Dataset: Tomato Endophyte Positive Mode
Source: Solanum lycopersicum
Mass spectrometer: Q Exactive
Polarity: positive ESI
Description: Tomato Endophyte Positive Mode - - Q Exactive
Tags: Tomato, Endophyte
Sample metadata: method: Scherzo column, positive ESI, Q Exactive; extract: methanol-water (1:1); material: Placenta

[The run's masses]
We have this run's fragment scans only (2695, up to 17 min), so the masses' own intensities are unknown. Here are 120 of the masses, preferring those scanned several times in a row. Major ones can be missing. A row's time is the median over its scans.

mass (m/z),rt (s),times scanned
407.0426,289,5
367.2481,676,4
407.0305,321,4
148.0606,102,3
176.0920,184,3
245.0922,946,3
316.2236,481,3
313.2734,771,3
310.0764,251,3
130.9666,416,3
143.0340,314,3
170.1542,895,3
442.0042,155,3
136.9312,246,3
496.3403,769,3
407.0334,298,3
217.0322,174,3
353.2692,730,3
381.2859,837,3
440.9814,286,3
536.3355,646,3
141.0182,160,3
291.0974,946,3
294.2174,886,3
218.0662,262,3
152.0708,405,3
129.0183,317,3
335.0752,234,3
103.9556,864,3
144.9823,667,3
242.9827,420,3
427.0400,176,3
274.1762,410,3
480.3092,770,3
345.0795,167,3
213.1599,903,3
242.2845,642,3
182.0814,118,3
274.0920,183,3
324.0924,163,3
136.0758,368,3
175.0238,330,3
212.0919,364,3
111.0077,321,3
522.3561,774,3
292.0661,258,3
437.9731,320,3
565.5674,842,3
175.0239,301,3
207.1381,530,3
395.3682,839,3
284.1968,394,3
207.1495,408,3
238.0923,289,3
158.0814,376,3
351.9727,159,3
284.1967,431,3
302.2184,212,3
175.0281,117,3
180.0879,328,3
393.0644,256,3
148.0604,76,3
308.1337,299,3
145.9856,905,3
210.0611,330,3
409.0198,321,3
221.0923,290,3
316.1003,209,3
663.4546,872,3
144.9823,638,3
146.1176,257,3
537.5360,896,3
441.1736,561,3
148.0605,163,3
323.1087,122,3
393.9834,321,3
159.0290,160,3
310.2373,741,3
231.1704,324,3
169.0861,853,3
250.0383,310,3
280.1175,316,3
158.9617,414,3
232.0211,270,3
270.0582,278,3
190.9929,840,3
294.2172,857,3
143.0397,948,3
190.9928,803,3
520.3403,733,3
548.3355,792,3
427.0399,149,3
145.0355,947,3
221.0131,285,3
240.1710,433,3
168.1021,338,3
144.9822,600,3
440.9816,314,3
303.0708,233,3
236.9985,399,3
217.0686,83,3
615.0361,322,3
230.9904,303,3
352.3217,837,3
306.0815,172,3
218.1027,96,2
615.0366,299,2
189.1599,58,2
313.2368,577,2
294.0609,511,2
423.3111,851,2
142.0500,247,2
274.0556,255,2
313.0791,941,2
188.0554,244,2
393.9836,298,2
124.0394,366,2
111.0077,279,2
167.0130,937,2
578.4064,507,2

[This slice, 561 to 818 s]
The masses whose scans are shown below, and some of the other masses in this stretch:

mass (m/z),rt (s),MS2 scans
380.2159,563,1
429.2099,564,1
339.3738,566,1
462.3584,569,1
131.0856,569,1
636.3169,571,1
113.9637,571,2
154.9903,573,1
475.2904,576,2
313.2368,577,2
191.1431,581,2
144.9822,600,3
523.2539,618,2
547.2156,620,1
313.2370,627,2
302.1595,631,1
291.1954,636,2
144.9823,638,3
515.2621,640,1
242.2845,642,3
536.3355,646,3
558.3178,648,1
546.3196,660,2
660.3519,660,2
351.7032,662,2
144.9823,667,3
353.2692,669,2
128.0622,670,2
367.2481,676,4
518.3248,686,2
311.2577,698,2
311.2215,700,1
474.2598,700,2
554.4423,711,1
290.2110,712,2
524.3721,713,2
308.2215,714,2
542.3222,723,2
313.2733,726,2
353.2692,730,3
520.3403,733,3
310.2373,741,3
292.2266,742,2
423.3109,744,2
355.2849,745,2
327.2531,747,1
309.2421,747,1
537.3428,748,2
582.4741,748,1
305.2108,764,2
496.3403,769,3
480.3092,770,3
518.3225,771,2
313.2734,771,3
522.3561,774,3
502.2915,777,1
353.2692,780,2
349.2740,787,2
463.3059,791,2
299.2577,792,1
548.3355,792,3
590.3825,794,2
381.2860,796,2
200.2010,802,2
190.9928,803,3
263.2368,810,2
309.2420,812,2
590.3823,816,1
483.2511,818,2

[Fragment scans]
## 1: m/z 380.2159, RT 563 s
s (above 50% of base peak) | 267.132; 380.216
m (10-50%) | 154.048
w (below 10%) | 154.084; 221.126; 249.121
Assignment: C17H31N3NaO5+; most likely C17H31N3O5 as [M+Na]+. No structure assigned. Estimated probability 0.82.
Peak assignments: 380.216: C17H31N3NaO5+ (precursor) | 267.132: C11H20N2NaO4+ | 221.126: C10H18N2NaO2+ | 154.084: C6H13NNaO2+ | 154.048: C5H9NNaO3+

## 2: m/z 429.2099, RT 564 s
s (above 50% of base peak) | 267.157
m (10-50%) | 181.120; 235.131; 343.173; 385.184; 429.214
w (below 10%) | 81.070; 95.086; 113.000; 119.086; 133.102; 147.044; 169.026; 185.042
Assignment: C19H34NaO9+; most likely C19H34O9 as [M+Na]+. No structure assigned. Estimated probability 0.86.
Peak assignments: 429.214: C19H34NaO9+ (precursor) | 385.184: C17H30NaO8+ | 343.173: C15H28NaO7+ | 267.157: C13H24NaO4+ | 235.131: C12H20NaO3+ | 181.120: C9H18NaO2+

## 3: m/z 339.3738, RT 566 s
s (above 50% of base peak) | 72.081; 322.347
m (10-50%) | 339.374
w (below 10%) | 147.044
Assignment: [M+H]+ of C22H46N2; a weak lead is N'-[(Z)-octadec-9-enyl]butane-1,4-diamine, CCCCCCCCC=CCCCCCCCCNCCCCN or something close to it. Estimated probability 0.69. Likely class: Organonitrogen compounds.
Peak assignments: 339.374: C22H47N2+ (precursor) | 322.347: C22H44N+ | 72.081: C4H10N+

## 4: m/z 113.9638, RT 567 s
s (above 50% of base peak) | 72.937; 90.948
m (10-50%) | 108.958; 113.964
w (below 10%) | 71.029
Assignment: Reads as iron adduct ion (FeC2H4NO+). Estimated probability 0.97.

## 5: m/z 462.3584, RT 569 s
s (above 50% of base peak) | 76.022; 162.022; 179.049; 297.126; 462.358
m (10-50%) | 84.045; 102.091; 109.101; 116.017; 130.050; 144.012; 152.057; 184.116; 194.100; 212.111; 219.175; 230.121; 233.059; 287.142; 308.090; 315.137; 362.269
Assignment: Ion formula C28H48NO4+; adduct and structure open. A better scan would help confirm this. Much of the strong signal is not assigned to this ion.

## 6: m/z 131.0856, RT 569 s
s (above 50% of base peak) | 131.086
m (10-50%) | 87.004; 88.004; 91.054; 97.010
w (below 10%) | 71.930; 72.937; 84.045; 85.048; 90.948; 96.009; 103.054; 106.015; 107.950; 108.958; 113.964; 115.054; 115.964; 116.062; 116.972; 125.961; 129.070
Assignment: Best ion formula, uncertain: C10H11+.

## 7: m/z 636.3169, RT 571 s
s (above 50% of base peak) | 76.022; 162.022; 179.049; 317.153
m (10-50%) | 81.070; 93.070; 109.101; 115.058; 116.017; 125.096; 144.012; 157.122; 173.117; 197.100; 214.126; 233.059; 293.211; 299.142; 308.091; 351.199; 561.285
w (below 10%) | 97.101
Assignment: C28H50N3O11S+; most likely C28H49N3O11S as [M+H]+. No structure assigned. Estimated probability 0.76. Likely class: Carboxylic acids and derivatives.
Peak assignments: 561.285: C26H45N2O9S+ | 351.199: C20H31O3S+ | 299.142: C14H23N2O3S+ | 293.211: C18H29O3+ | 214.126: C11H20NOS+ | 197.100: C11H17OS+ | 173.117: C9H17O3+ | 162.022: C5H8NO3S+ | 157.122: C9H17O2+ | 144.012: C5H6NO2S+ | 125.096: C8H13O+ | 116.017: C4H6NOS+ | 115.058: C6H11S+ | 109.101: C8H13+ | 97.101: C7H13+ | 93.070: C7H9+ | 81.070: C6H9+ | 76.022: C2H6NS+

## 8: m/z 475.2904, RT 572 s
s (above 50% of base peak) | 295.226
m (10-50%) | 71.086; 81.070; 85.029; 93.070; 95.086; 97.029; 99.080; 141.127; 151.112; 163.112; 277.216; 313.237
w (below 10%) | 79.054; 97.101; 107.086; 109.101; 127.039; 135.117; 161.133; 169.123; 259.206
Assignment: Best ion formula, uncertain: C24H43O9+. Estimated probability 0.76.
Peak assignments: 313.237: C18H33O4+ | 295.226: C18H31O3+ | 277.216: C18H29O2+ | 259.206: C18H27O+ | 169.123: C10H17O2+ | 163.112: C11H15O+ | 161.133: C12H17+ | 151.112: C10H15O+ | 141.127: C9H17O+ | 135.117: C10H15+ | 127.039: C6H7O3+ | 109.101: C8H13+ | 107.086: C8H11+ | 99.080: C6H11O+ | 97.101: C7H13+ | 97.029: C5H5O2+ | 95.086: C7H11+ | 93.070: C7H9+ | 85.029: C4H5O2+ | 81.070: C6H9+ | 79.054: C6H7+ | 71.086: C5H11+

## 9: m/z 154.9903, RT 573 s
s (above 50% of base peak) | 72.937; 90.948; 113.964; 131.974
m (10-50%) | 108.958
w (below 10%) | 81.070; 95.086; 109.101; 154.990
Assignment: Likely inorganic or metal-containing ion. Estimated probability 0.80.

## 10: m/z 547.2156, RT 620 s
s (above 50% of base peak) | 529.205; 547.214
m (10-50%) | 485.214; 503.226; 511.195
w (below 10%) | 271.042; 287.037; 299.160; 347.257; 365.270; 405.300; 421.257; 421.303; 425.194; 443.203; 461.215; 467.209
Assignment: C26H36NaO11+; most likely C26H36O11 as [M+Na]+. No structure assigned. Estimated probability 0.98.
Peak assignments: 547.214: C26H36NaO11+ (precursor) | 529.205: C26H34NaO10+ | 503.226: C25H36NaO9+ | 485.214: C25H34NaO8+ | 461.215: C23H34NaO8+ | 443.203: C23H32NaO7+ | 271.042: C9H12NaO8+

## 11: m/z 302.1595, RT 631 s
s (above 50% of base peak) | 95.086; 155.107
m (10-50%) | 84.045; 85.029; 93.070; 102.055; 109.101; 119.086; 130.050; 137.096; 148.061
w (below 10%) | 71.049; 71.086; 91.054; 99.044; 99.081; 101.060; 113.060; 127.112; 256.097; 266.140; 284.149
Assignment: C14H24NO6+; most likely C14H23NO6 as [M+H]+. No structure assigned. Estimated probability 0.92. Likely class: Carboxylic acids and derivatives.
Peak assignments: 155.107: C9H15O2+ | 148.061: C5H10NO4+ | 137.096: C9H13O+ | 130.050: C5H8NO3+ | 119.086: C9H11+ | 113.060: C6H9O2+ | 109.101: C8H13+ | 102.055: C4H8NO2+ | 101.060: C5H9O2+ | 99.081: C6H11O+ | 95.086: C7H11+ | 93.070: C7H9+ | 85.029: C4H5O2+ | 84.045: C4H6NO+ | 71.086: C5H11+ | 71.049: C4H7O+

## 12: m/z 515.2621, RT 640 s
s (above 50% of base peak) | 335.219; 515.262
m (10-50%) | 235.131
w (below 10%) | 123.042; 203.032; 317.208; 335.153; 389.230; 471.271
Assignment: C27H40NaO8+; most likely C27H40O8 as [M+Na]+. No structure assigned. Estimated probability 0.97.
Peak assignments: 515.262: C27H40NaO8+ (precursor) | 471.271: C26H40NaO6+ | 389.230: C21H34NaO5+ | 335.219: C18H32NaO4+ | 235.131: C12H20NaO3+ | 203.032: C9H8NaO4+

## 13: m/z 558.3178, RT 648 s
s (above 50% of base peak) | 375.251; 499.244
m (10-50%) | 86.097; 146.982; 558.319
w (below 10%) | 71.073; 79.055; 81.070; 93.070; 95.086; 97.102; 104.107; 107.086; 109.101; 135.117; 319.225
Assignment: C26H50NNaO8P+; most likely C26H50NO8P as [M+Na]+. No structure assigned. Estimated probability 0.95. Likely class: Glycerophospholipids.
Peak assignments: 558.319: C26H50NNaO8P+ (precursor) | 499.244: C23H41NaO8P+ | 375.251: C21H36NaO4+ | 319.225: C18H32NaO3+ | 146.982: C2H5NaO4P+ | 109.101: C8H13+ | 107.086: C8H11+ | 95.086: C7H11+ | 86.097: C5H12N+ | 81.070: C6H9+

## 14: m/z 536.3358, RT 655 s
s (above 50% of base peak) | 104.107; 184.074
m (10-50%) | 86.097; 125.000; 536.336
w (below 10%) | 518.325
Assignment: Appears at about the same time as scan 13, and together they fit one molecule, C26H50NO8P, as [M+Na]+ there and [M+H]+ here. Tentatively the lipid LPC 18:2;O (C26H50NO8P, [M+H]+). Estimated probability 0.95.
Peak assignments: 536.336: C26H51NO8P+ (precursor) | 518.325: C26H49NO7P+ | 184.074: C5H15NO4P+ | 125.000: C2H6O4P+ | 104.107: C5H14NO+ | 86.097: C5H12N+

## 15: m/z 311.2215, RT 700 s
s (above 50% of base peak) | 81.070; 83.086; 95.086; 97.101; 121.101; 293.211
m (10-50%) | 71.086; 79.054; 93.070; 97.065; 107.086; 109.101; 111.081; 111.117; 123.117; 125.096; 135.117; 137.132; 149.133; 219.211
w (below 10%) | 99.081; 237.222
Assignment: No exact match. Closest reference: FA 18:2;O ([M+H]+ 297.2424), shifted by +13.9793 (+O -H2). 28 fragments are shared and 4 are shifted. So [M+H]+ of C18H30O4. The scaffold is a hypothesis.
Peak assignments: 293.211: C18H29O3+ | 149.133: C11H17+ | 137.132: C10H17+ | 135.117: C10H15+ | 125.096: C8H13O+ | 123.117: C9H15+ | 121.101: C9H13+ | 111.117: C8H15+ | 111.081: C7H11O+ | 109.101: C8H13+ | 107.086: C8H11+ | 99.081: C6H11O+ | 97.101: C7H13+ | 97.065: C6H9O+ | 95.086: C7H11+ | 93.070: C7H9+ | 83.086: C6H11+ | 81.070: C6H9+ | 79.054: C6H7+ | 71.086: C5H11+

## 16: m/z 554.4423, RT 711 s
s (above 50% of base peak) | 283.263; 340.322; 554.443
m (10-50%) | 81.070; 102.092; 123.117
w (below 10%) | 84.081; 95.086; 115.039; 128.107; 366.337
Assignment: Ion formula C32H60NO6+; adduct and structure open. Estimated probability 0.96. Likely class: Fatty Acyls.
Peak assignments: 554.443: C32H60NO6+ (precursor) | 366.337: C23H44NO2+ | 340.322: C21H42NO2+ | 283.263: C18H35O2+ | 123.117: C9H15+ | 115.039: C5H7O3+ | 102.092: C5H12NO+ | 95.086: C7H11+ | 84.081: C5H10N+ | 81.070: C6H9+

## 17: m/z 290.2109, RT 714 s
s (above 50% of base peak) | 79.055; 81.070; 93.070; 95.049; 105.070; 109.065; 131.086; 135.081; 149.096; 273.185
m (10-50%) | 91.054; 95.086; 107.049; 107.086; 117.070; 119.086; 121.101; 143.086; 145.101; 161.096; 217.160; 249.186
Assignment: Ion formula C18H28NO2+; adduct and structure open. Estimated probability 0.93.
Peak assignments: 273.185: C18H25O2+ | 249.186: C16H25O2+ | 217.160: C15H21O+ | 161.096: C11H13O+ | 149.096: C10H13O+ | 145.101: C11H13+ | 143.086: C11H11+ | 135.081: C9H11O+ | 131.086: C10H11+ | 121.101: C9H13+ | 119.086: C9H11+ | 117.070: C9H9+ | 109.065: C7H9O+ | 107.086: C8H11+ | 107.049: C7H7O+ | 105.070: C8H9+ | 95.086: C7H11+ | 95.049: C6H7O+ | 93.070: C7H9+ | 91.054: C7H7+ | 81.070: C6H9+ | 79.055: C6H7+

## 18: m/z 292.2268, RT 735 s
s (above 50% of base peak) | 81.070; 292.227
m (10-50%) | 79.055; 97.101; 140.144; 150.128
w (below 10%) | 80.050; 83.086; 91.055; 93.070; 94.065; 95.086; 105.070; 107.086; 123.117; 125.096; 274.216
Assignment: Best ion formula, uncertain: C18H30NO2+. Estimated probability 0.78.
Peak assignments: 292.227: C18H30NO2+ (precursor) | 150.128: C10H16N+ | 140.144: C9H18N+ | 125.096: C8H13O+ | 123.117: C9H15+ | 97.101: C7H13+ | 95.086: C7H11+ | 83.086: C6H11+ | 81.070: C6H9+ | 79.055: C6H7+

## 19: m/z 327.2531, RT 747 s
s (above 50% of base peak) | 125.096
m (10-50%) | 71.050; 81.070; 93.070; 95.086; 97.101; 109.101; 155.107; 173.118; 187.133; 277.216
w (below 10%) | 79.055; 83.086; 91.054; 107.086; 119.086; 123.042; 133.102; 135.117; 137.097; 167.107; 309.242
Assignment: Tentatively the lipid FA 18:2;O2 methyl ester (C19H34O4, [M+H]+). Estimated probability 0.51.
Peak assignments: 309.242: C19H33O3+ | 277.216: C18H29O2+ | 187.133: C10H19O3+ | 173.118: C9H17O3+ | 167.107: C10H15O2+ | 155.107: C9H15O2+ | 137.097: C9H13O+ | 135.117: C10H15+ | 133.102: C10H13+ | 125.096: C8H13O+ | 119.086: C9H11+ | 109.101: C8H13+ | 107.086: C8H11+ | 97.101: C7H13+ | 95.086: C7H11+ | 93.070: C7H9+ | 91.054: C7H7+ | 83.086: C6H11+ | 81.070: C6H9+ | 79.055: C6H7+ | 71.050: C4H7O+

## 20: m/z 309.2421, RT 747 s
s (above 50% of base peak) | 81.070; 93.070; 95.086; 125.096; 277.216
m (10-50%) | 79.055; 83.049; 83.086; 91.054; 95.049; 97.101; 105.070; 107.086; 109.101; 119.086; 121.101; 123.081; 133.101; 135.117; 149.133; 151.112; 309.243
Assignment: Appears at about the same time as scan 19, and the two masses fit one molecule, C19H34O4, as [M+H]+ there and [M+H-H2O]+ here. That would make the ion C19H33O3+.
Peak assignments: 309.243: C19H33O3+ (precursor) | 151.112: C10H15O+ | 149.133: C11H17+ | 135.117: C10H15+ | 133.101: C10H13+ | 125.096: C8H13O+ | 123.081: C8H11O+ | 121.101: C9H13+ | 119.086: C9H11+ | 109.101: C8H13+ | 107.086: C8H11+ | 105.070: C8H9+ | 97.101: C7H13+ | 95.086: C7H11+ | 95.049: C6H7O+ | 93.070: C7H9+ | 91.054: C7H7+ | 83.086: C6H11+ | 83.049: C5H7O+ | 81.070: C6H9+ | 79.055: C6H7+

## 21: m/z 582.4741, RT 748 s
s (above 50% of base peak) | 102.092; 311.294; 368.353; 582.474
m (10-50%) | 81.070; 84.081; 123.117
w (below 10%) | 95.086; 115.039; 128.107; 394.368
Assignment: Ion formula C34H64NO6+; adduct and structure open. Estimated probability 0.93.
Peak assignments: 582.474: C34H64NO6+ (precursor) | 394.368: C25H48NO2+ | 368.353: C23H46NO2+ | 311.294: C20H39O2+ | 123.117: C9H15+ | 115.039: C5H7O3+ | 102.092: C5H12NO+ | 95.086: C7H11+ | 84.081: C5H10N+ | 81.070: C6H9+

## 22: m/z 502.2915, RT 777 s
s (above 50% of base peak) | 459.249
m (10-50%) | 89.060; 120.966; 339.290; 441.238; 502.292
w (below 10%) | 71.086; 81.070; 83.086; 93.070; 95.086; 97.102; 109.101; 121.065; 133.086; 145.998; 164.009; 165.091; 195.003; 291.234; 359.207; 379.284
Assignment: [M+Na]+ of C23H46NO7P. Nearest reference: LPE 18:1; the fit is partial. (lysophosphatidylethanolamine).
Peak assignments: 502.292: C23H46NNaO7P+ (precursor) | 459.249: C21H41NaO7P+ | 441.238: C21H39NaO6P+ | 379.284: C21H40NaO4+ | 339.290: C21H39O3+ | 195.003: C3H9NaO6P+ | 164.009: C2H8NNaO4P+ | 145.998: C2H6NNaO3P+

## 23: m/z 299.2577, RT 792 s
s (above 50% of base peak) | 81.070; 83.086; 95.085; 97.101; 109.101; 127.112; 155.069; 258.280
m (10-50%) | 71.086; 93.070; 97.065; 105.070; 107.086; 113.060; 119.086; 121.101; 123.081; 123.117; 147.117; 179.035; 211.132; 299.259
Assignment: C18H35O3+; most likely C18H34O3 as [M+H]+. No structure assigned. Estimated probability 0.77.
Peak assignments: 299.259: C18H35O3+ (precursor) | 147.117: C11H15+ | 127.112: C8H15O+ | 123.117: C9H15+ | 123.081: C8H11O+ | 121.101: C9H13+ | 119.086: C9H11+ | 113.060: C6H9O2+ | 109.101: C8H13+ | 107.086: C8H11+ | 105.070: C8H9+ | 97.101: C7H13+ | 97.065: C6H9O+ | 95.085: C7H11+ | 93.070: C7H9+ | 83.086: C6H11+ | 81.070: C6H9+ | 71.086: C5H11+

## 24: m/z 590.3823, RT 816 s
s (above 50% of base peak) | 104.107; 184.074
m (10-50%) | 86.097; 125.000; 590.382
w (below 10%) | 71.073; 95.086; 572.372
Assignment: C30H57NO8P+; most likely C30H56NO8P as [M+H]+. No structure assigned. Estimated probability 0.97. Likely class: Glycerophospholipids.
Ranked candidates for C30H56NO8P [M+H]+: 0.14 CCCCCc1oc(CCCCCCCCCCC(=O)OCC(O)COP(=O)([O-])OCC[N+](C)(C)C)c(C)c1C (in silico) | 0.06 CCCCCc1oc(CCCCCCCCCCC(=O)OC(CO)COP(=O)([O-])OCC[N+](C)(C)C)c(C)c1C (in silico) | 0.80 none of these
Peak assignments: 590.382: C30H57NO8P+ (precursor) | 572.372: C30H55NO7P+ | 184.074: C5H15NO4P+ | 125.000: C2H6O4P+ | 104.107: C5H14NO+ | 86.097: C5H12N+

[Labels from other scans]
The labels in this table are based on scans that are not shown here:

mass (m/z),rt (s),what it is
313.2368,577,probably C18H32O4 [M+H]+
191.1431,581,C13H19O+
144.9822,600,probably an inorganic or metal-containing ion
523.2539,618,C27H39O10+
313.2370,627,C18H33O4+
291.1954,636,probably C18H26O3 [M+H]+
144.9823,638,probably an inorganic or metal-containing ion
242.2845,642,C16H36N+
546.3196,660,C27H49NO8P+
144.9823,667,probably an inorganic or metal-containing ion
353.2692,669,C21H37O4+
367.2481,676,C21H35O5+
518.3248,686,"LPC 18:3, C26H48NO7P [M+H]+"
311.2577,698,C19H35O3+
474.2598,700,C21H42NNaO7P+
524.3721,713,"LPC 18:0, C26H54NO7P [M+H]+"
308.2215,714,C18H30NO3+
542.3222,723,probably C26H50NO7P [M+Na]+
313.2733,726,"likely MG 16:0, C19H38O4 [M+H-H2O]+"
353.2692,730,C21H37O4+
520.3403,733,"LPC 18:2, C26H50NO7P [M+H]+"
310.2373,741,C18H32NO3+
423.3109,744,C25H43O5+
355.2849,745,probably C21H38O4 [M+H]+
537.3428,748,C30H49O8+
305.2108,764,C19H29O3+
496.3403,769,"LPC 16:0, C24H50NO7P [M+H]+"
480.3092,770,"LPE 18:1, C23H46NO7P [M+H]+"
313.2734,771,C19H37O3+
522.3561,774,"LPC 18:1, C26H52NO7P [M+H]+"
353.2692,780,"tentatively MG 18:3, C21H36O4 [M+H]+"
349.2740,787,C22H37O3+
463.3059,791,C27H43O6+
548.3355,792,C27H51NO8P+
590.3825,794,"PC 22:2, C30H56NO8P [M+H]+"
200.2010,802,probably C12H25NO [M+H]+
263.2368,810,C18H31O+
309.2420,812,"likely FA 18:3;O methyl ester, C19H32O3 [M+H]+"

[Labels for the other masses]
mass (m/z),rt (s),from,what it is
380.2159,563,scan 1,probably C17H31N3O5 [M+Na]+
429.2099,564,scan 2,probably C19H34O9 [M+Na]+
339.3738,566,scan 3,"tentatively N'-[(Z)-octadec-9-enyl]butane-1,4-diamine or an isomer, C22H46N2 [M+H]+"
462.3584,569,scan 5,probably C28H48NO4+ (the spectrum may be mixed)
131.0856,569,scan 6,tentatively C10H11+
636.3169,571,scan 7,probably C28H49N3O11S [M+H]+
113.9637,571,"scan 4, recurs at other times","probably an iron adduct ion (perhaps background, or a peak's tail)"
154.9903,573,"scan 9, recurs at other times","probably an inorganic or metal-containing ion (perhaps background, or a peak's tail)"
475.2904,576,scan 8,tentatively C24H43O9+
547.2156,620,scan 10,probably C26H36O11 [M+Na]+
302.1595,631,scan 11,probably C14H23NO6 [M+H]+
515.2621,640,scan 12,probably C27H40O8 [M+Na]+
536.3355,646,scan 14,"tentatively LPC 18:2;O, C26H50NO8P [M+H]+"
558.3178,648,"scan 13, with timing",probably [M+Na]+ of the molecule that gives 536.3355 (tentatively LPC 18:2;O)
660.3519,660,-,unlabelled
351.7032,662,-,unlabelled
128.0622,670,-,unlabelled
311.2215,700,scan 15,probably C18H30O4 [M+H]+
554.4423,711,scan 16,C32H60NO6+
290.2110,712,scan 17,C18H28NO2+
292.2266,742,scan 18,tentatively C18H30NO2+
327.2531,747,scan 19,"tentatively FA 18:2;O2 methyl ester, C19H34O4 [M+H]+"
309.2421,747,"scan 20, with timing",probably [M+H-H2O]+ of the molecule that gives 327.2531 (tentatively FA 18:2;O2 methyl ester)
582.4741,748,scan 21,C34H64NO6+
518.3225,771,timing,probably [M+Na]+ of the molecule that gives 496.3403 (LPC 16:0)
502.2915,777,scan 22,"tentatively LPE 18:1 or an isomer, C23H46NO7P [M+Na]+"
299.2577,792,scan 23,probably C18H34O3 [M+H]+
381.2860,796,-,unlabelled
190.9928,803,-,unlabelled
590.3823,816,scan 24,probably C30H56NO8P [M+H]+
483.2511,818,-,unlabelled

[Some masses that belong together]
- At 646 s, 2 masses probably come from one molecule, tentatively LPC 18:2;O (C26H50NO8P): 536.3355 [M+H]+ and 558.3178 [M+Na]+.
- At 747 s, 2 masses probably come from one molecule, tentatively FA 18:2;O2 methyl ester (C19H34O4): 327.2531 [M+H]+ and 309.2421 [M+H-H2O]+.
- At 769 s, 2 masses probably come from one molecule, LPC 16:0 (C24H50NO7P): 496.3403 [M+H]+ and 518.3225 [M+Na]+.